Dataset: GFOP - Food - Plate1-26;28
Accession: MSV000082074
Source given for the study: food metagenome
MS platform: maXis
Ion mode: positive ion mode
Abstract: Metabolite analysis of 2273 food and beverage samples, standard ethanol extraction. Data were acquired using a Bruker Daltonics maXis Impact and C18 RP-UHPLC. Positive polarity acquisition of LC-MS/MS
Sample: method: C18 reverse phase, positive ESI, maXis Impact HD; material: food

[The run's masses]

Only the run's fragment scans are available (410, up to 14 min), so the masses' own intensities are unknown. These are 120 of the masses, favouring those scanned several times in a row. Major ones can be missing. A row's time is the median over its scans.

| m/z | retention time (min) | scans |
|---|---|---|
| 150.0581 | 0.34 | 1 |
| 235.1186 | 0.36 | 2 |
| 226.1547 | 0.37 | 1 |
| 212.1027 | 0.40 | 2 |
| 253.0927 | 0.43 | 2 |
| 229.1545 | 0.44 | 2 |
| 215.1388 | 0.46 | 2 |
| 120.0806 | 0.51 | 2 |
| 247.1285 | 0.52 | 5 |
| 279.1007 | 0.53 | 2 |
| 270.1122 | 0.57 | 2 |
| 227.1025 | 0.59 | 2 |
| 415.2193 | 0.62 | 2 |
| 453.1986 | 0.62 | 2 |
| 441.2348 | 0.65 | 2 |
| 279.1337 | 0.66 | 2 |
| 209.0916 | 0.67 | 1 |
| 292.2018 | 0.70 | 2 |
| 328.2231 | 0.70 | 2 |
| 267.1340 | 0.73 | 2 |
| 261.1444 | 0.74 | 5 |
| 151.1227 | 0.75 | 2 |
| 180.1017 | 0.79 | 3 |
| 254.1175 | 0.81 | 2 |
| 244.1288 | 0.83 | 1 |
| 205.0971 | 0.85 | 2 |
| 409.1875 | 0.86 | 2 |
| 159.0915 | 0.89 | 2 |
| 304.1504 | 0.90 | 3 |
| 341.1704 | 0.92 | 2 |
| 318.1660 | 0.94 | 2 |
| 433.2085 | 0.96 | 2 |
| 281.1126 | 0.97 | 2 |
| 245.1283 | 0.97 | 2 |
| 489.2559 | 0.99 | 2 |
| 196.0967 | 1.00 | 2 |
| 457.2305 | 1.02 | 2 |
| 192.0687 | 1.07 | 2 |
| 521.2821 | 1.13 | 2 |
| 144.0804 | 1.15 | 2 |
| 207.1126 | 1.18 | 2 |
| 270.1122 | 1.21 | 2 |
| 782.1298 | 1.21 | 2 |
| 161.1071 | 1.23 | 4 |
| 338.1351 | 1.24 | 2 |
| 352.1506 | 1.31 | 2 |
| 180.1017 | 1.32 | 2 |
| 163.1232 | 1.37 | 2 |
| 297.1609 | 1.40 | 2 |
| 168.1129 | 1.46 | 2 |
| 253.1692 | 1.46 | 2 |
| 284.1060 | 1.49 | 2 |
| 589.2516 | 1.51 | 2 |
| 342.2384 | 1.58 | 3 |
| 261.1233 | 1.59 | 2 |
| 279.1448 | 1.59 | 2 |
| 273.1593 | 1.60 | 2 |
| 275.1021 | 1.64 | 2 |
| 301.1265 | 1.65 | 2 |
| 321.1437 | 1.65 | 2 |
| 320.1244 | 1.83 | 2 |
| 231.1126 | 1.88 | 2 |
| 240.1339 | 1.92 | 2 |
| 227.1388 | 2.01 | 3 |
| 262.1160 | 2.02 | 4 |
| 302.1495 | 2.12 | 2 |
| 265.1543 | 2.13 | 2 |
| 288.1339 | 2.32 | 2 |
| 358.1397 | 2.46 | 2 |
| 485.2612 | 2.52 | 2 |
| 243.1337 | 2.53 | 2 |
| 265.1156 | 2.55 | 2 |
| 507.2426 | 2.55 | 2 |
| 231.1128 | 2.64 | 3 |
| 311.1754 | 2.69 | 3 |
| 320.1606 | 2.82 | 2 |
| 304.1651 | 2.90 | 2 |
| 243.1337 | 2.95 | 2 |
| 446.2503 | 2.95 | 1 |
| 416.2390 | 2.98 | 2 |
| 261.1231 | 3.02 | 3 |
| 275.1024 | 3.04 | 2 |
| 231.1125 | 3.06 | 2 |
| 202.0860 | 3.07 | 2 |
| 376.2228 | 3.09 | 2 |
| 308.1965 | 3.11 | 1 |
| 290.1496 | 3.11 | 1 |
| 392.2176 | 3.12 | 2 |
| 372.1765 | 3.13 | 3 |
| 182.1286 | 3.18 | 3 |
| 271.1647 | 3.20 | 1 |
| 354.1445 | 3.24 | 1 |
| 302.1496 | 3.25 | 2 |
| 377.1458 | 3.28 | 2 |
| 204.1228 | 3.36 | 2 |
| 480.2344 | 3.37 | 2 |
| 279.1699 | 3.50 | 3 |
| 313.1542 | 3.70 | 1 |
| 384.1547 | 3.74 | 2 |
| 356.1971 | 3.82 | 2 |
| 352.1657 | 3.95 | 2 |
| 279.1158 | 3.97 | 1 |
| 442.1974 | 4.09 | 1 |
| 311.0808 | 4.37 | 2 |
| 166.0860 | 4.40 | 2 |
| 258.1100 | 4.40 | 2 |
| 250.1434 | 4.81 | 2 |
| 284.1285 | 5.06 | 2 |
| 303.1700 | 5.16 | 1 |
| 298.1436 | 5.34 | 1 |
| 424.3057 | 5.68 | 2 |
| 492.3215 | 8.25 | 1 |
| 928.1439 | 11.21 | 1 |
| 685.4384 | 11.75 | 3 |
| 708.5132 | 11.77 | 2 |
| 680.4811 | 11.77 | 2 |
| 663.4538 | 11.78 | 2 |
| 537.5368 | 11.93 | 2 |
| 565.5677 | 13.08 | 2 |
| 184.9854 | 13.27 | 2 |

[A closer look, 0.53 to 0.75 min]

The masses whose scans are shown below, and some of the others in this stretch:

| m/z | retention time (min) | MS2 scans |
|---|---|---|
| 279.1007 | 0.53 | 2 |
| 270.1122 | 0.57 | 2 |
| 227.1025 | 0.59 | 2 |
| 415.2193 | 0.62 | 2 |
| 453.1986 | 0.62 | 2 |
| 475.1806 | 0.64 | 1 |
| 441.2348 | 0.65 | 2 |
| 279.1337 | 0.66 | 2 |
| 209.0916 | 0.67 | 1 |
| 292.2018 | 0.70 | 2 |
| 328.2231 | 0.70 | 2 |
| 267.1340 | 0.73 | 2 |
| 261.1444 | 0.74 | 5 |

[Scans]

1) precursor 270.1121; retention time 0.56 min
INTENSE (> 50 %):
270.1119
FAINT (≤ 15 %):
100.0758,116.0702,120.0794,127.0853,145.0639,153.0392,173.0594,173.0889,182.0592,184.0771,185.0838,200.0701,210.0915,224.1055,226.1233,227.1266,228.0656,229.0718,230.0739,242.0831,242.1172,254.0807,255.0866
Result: Composition C16H16NO3+; not identified further.
Fragment ions:
  m/z 270.1119 C16H16NO3+ (precursor)
  m/z 254.0807 C15H12NO3+ (CH4 lost)
  m/z 242.1172 C15H16NO2+ (CO lost)
  m/z 228.0656 C13H10NO3+ (C3H6 lost)
  m/z 226.1233 C15H16NO+ (CO2 lost)
  m/z 210.0915 C14H12NO+ (C2H4O2 lost)
  m/z 200.0701 C12H10NO2+ (C4H6O lost)
  m/z 182.0592 C12H8NO+ (C4H8O2 lost)
  m/z 173.0594 C11H9O2+ (C5H7NO lost)
  m/z 145.0639 C10H9O+
  m/z 116.0702 C5H10NO2+
  m/z 100.0758 C5H10NO+

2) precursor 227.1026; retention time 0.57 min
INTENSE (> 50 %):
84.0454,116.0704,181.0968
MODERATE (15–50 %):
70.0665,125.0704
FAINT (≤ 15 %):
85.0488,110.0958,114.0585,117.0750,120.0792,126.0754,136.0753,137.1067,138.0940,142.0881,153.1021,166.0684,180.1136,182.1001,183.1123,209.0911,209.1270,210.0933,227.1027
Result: C10H15N2O4+; most likely C10H14N2O4 as [M+H]+. No structure assigned. A better scan would help confirm this.
Structure candidates for C10H14N2O4 [M+H]+, most likely first:
  Cyclo(Pro-Glu), O=C(O)CCC1NC(=O)C2CCCN2C1=O 0.48
  CC(C(=O)O)N1CC(=O)N2CCCC2C1=O 0.04
  not listed 0.48
Fragment ions:
  m/z 227.1027 C10H15N2O4+ (precursor)
  m/z 209.0911 C10H13N2O3+ (H2O lost)
  m/z 181.0968 C9H13N2O2+ (CH2O2 lost)
  m/z 153.1021 C8H13N2O+ (C2H2O3 lost)
  m/z 125.0704 C6H9N2O+
  m/z 116.0704 C5H10NO2+
  m/z 84.0454 C4H6NO+

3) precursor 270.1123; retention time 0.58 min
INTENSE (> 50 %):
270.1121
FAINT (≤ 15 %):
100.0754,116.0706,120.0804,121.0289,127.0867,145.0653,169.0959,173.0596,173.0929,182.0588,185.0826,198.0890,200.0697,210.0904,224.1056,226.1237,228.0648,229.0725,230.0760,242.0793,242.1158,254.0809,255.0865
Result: Composition C16H16NO3+; not identified further.
Fragment ions:
  m/z 270.1121 C16H16NO3+ (precursor)
  m/z 254.0809 C15H12NO3+ (CH4 lost)
  m/z 229.0725 C13H11NO3+•
  m/z 228.0648 C13H10NO3+ (C3H6 lost)
  m/z 210.0904 C14H12NO+ (C2H4O2 lost)
  m/z 200.0697 C12H10NO2+ (C4H6O lost)
  m/z 173.0596 C11H9O2+ (C5H7NO lost)
  m/z 145.0653 C10H9O+
  m/z 121.0289 C7H5O2+
  m/z 120.0804 C8H10N+
  m/z 116.0706 C5H10NO2+
  m/z 100.0754 C5H10NO+

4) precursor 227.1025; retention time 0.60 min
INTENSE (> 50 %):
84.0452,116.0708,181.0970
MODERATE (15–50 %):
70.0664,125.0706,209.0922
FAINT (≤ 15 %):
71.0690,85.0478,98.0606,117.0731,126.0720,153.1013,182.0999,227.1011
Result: Composition C10H15N2O4+; not identified further.
Fragment ions:
  m/z 227.1011 C10H15N2O4+ (precursor)
  m/z 209.0922 C10H13N2O3+ (H2O lost)
  m/z 181.0970 C9H13N2O2+ (CH2O2 lost)
  m/z 153.1013 C8H13N2O+ (C2H2O3 lost)
  m/z 125.0706 C6H9N2O+
  m/z 116.0708 C5H10NO2+
  m/z 84.0452 C4H6NO+

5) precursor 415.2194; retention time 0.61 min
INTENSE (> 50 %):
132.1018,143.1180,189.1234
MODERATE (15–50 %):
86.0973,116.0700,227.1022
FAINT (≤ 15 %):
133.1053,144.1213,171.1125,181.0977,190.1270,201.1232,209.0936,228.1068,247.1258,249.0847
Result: C18H31N4O7+; most likely C18H30N4O7 as [M+H]+. No structure assigned.
Fragment ions:
  m/z 227.1022 C10H15N2O4+
  m/z 189.1234 C8H17N2O3+
  m/z 181.0977 C9H13N2O2+
  m/z 171.1125 C8H15N2O2+
  m/z 143.1180 C7H15N2O+
  m/z 132.1018 C6H14NO2+
  m/z 116.0700 C5H10NO2+
  m/z 86.0973 C5H12N+

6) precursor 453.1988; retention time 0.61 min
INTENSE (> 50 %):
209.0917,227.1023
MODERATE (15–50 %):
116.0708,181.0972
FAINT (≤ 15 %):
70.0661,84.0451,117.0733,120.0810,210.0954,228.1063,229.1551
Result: Appears at about the same time as scan 2, and the two masses fit one molecule, C10H14N2O4, as [M+H]+ there and [2M+H]+ here. So this ion is probably C20H29N4O8+.
Fragment ions:
  m/z 229.1551 C11H21N2O3+
  m/z 227.1023 C10H15N2O4+
  m/z 209.0917 C10H13N2O3+
  m/z 181.0972 C9H13N2O2+
  m/z 116.0708 C5H10NO2+
  m/z 84.0451 C4H6NO+

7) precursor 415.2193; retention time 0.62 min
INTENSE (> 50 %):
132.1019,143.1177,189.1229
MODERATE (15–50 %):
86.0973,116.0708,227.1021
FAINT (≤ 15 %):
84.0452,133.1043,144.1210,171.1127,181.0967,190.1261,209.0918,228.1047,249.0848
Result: C18H31N4O7+; most likely C18H30N4O7 as [M+H]+. No structure assigned.
Fragment ions:
  m/z 227.1021 C10H15N2O4+
  m/z 209.0918 C10H13N2O3+
  m/z 189.1229 C8H17N2O3+
  m/z 181.0967 C9H13N2O2+
  m/z 171.1127 C8H15N2O2+
  m/z 143.1177 C7H15N2O+
  m/z 132.1019 C6H14NO2+
  m/z 116.0708 C5H10NO2+
  m/z 86.0973 C5H12N+

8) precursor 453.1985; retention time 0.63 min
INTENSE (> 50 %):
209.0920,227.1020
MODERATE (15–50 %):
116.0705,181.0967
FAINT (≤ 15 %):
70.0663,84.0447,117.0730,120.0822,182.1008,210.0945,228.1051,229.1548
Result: Appears at about the same time as scan 2, and together they fit one molecule, C10H14N2O4, as [M+H]+ there and [2M+H]+ here. That would make the ion C20H29N4O8+.
Fragment ions:
  m/z 229.1548 C11H21N2O3+
  m/z 227.1020 C10H15N2O4+
  m/z 209.0920 C10H13N2O3+
  m/z 181.0967 C9H13N2O2+
  m/z 116.0705 C5H10NO2+
  m/z 84.0447 C4H6NO+

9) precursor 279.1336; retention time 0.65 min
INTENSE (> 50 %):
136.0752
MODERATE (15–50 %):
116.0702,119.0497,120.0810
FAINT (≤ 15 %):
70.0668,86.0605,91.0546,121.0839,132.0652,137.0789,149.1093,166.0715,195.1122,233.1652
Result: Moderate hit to tyrosyl-proline, NC(Cc1ccc(O)cc1)C(=O)N1CCCC1C(=O)O; C14H18N2O4 as [M+H]+. The formula is firmer than the structure.
Fragment ions:
  m/z 136.0752 C8H10NO+
  m/z 132.0652 C5H10NO3+
  m/z 120.0810 C8H10N+
  m/z 119.0497 C8H7O+
  m/z 116.0702 C5H10NO2+
  m/z 91.0546 C7H7+

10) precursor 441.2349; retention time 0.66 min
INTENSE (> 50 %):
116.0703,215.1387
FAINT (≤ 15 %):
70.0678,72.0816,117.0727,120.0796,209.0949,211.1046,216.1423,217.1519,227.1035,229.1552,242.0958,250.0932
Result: Best ion formula, uncertain: C20H33N4O7+.
Fragment ions:
  m/z 229.1552 C11H21N2O3+
  m/z 215.1387 C10H19N2O3+
  m/z 116.0703 C5H10NO2+

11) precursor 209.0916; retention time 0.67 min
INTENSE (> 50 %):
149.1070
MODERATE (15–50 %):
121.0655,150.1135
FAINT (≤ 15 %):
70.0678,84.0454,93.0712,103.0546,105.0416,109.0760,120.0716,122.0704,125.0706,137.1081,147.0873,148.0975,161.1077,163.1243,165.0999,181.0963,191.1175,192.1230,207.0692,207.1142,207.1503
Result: Best ion formula, uncertain: C10H13N2O3+. May be an in-source fragment.
Fragment ions:
  m/z 181.0963 C9H13N2O2+ (CO lost)
  m/z 125.0706 C6H9N2O+ (C4H4O2 lost)
  m/z 121.0655 C8H9O+ (C2H4N2O2 lost)
  m/z 109.0760 C6H9N2+
  m/z 103.0546 C8H7+
  m/z 84.0454 C4H6NO+

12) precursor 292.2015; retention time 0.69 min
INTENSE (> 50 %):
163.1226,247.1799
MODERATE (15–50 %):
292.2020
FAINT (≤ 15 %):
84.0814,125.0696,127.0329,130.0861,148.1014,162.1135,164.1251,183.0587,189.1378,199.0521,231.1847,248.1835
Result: Precursor loses CH3NO to 247.1799. By mass alone: 163.1226 C10H15N2+, 130.0861 C6H12NO2+. Tentative formulas, best first: C16H26N3O2+, score 0.27. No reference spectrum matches.

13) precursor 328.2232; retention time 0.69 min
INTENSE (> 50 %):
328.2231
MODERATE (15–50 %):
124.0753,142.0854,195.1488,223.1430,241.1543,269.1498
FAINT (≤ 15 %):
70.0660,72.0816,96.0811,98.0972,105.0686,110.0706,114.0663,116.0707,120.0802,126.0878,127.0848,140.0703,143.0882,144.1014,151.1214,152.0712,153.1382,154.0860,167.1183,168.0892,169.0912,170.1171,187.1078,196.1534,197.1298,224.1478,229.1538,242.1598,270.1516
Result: Best ion formula, uncertain: C16H30N3O4+.
Fragment ions:
  m/z 328.2231 C16H30N3O4+ (precursor)
  m/z 269.1498 C13H21N2O4+ (C3H9N lost)
  m/z 241.1543 C12H21N2O3+ (C4H9NO lost)
  m/z 229.1538 C11H21N2O3+ (C5H9NO lost)
  m/z 195.1488 C11H19N2O+
  m/z 187.1078 C8H15N2O3+
  m/z 170.1171 C9H16NO2+
  m/z 168.0892 C8H12N2O2+•
  m/z 167.1183 C9H15N2O+
  m/z 154.0860 C8H12NO2+
  m/z 153.1382 C9H17N2+
  m/z 152.0712 C8H10NO2+
  m/z 144.1014 C7H14NO2+
  m/z 142.0854 C7H12NO2+
  m/z 140.0703 C7H10NO2+
  m/z 124.0753 C7H10NO+
  m/z 120.0802 C8H10N+
  m/z 116.0707 C5H10NO2+
  m/z 114.0663 C4H8N3O+
  m/z 110.0706 C5H8N3+
  m/z 98.0972 C6H12N+
  m/z 96.0811 C6H10N+
  m/z 72.0816 C4H10N+
  m/z 70.0660 C4H8N+

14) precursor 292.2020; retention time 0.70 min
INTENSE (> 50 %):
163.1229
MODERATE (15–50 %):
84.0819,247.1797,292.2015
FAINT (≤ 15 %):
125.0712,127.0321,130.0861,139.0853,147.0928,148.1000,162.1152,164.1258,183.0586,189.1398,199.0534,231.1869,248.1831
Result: Precursor loses CH3NO to 247.1797. By mass alone: 163.1229 C10H15N2+, 130.0861 C6H12NO2+. Tentative formulas, best first: C16H26N3O2+, score 0.30. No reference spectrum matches.

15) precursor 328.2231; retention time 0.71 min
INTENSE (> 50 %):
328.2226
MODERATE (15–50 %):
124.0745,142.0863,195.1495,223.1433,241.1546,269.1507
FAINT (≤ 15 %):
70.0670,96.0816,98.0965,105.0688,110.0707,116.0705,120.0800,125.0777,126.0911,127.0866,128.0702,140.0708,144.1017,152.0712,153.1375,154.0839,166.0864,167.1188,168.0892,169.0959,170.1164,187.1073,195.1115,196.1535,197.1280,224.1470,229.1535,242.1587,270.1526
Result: Best ion formula, uncertain: C16H30N3O4+.
Fragment ions:
  m/z 328.2226 C16H30N3O4+ (precursor)
  m/z 241.1546 C12H21N2O3+ (C4H9NO lost)
  m/z 223.1433 C12H19N2O2+
  m/z 197.1280 C10H17N2O2+
  m/z 195.1495 C11H19N2O+
  m/z 187.1073 C8H15N2O3+
  m/z 168.0892 C8H12N2O2+•
  m/z 167.1188 C9H15N2O+
  m/z 166.0864 C9H12NO2+
  m/z 152.0712 C8H10NO2+
  m/z 144.1017 C7H14NO2+
  m/z 142.0863 C7H12NO2+
  m/z 140.0708 C7H10NO2+
  m/z 128.0702 C6H10NO2+
  m/z 127.0866 C6H11N2O+
  m/z 126.0911 C7H12NO+
  m/z 120.0800 C8H10N+
  m/z 116.0705 C5H10NO2+
  m/z 110.0707 C5H8N3+
  m/z 98.0965 C6H12N+
  m/z 96.0816 C6H10N+

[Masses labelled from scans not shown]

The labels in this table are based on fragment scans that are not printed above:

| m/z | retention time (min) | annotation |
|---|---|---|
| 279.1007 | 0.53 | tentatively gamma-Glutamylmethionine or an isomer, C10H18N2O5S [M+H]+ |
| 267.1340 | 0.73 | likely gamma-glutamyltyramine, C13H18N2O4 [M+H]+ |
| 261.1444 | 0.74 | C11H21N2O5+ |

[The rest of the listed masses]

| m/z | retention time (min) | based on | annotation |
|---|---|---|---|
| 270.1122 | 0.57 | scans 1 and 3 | C16H16NO3+ |
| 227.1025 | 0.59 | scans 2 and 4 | probably C10H14N2O4 [M+H]+ |
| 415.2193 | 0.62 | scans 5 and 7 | probably C18H30N4O7 [M+H]+ |
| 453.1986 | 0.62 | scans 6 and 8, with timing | probably [2M+H]+ of the molecule that gives 227.1025 (C10H14N2O4) |
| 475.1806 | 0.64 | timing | probably [2M+Na]+ of the molecule that gives 227.1025 (C10H14N2O4) |
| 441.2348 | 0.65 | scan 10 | tentatively C20H33N4O7+ |
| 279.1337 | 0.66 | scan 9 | tentatively tyrosyl-proline or an isomer, C14H18N2O4 [M+H]+ |
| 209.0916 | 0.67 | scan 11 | tentatively C10H13N2O3+ |
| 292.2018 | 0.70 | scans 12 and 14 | no label |
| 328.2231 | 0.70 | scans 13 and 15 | tentatively C16H30N3O4+ |

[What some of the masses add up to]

- At 0.59 min, 3 masses probably come from one molecule, C10H14N2O4: 227.1025 [M+H]+, 453.1986 [2M+H]+ and 475.1806 [2M+Na]+.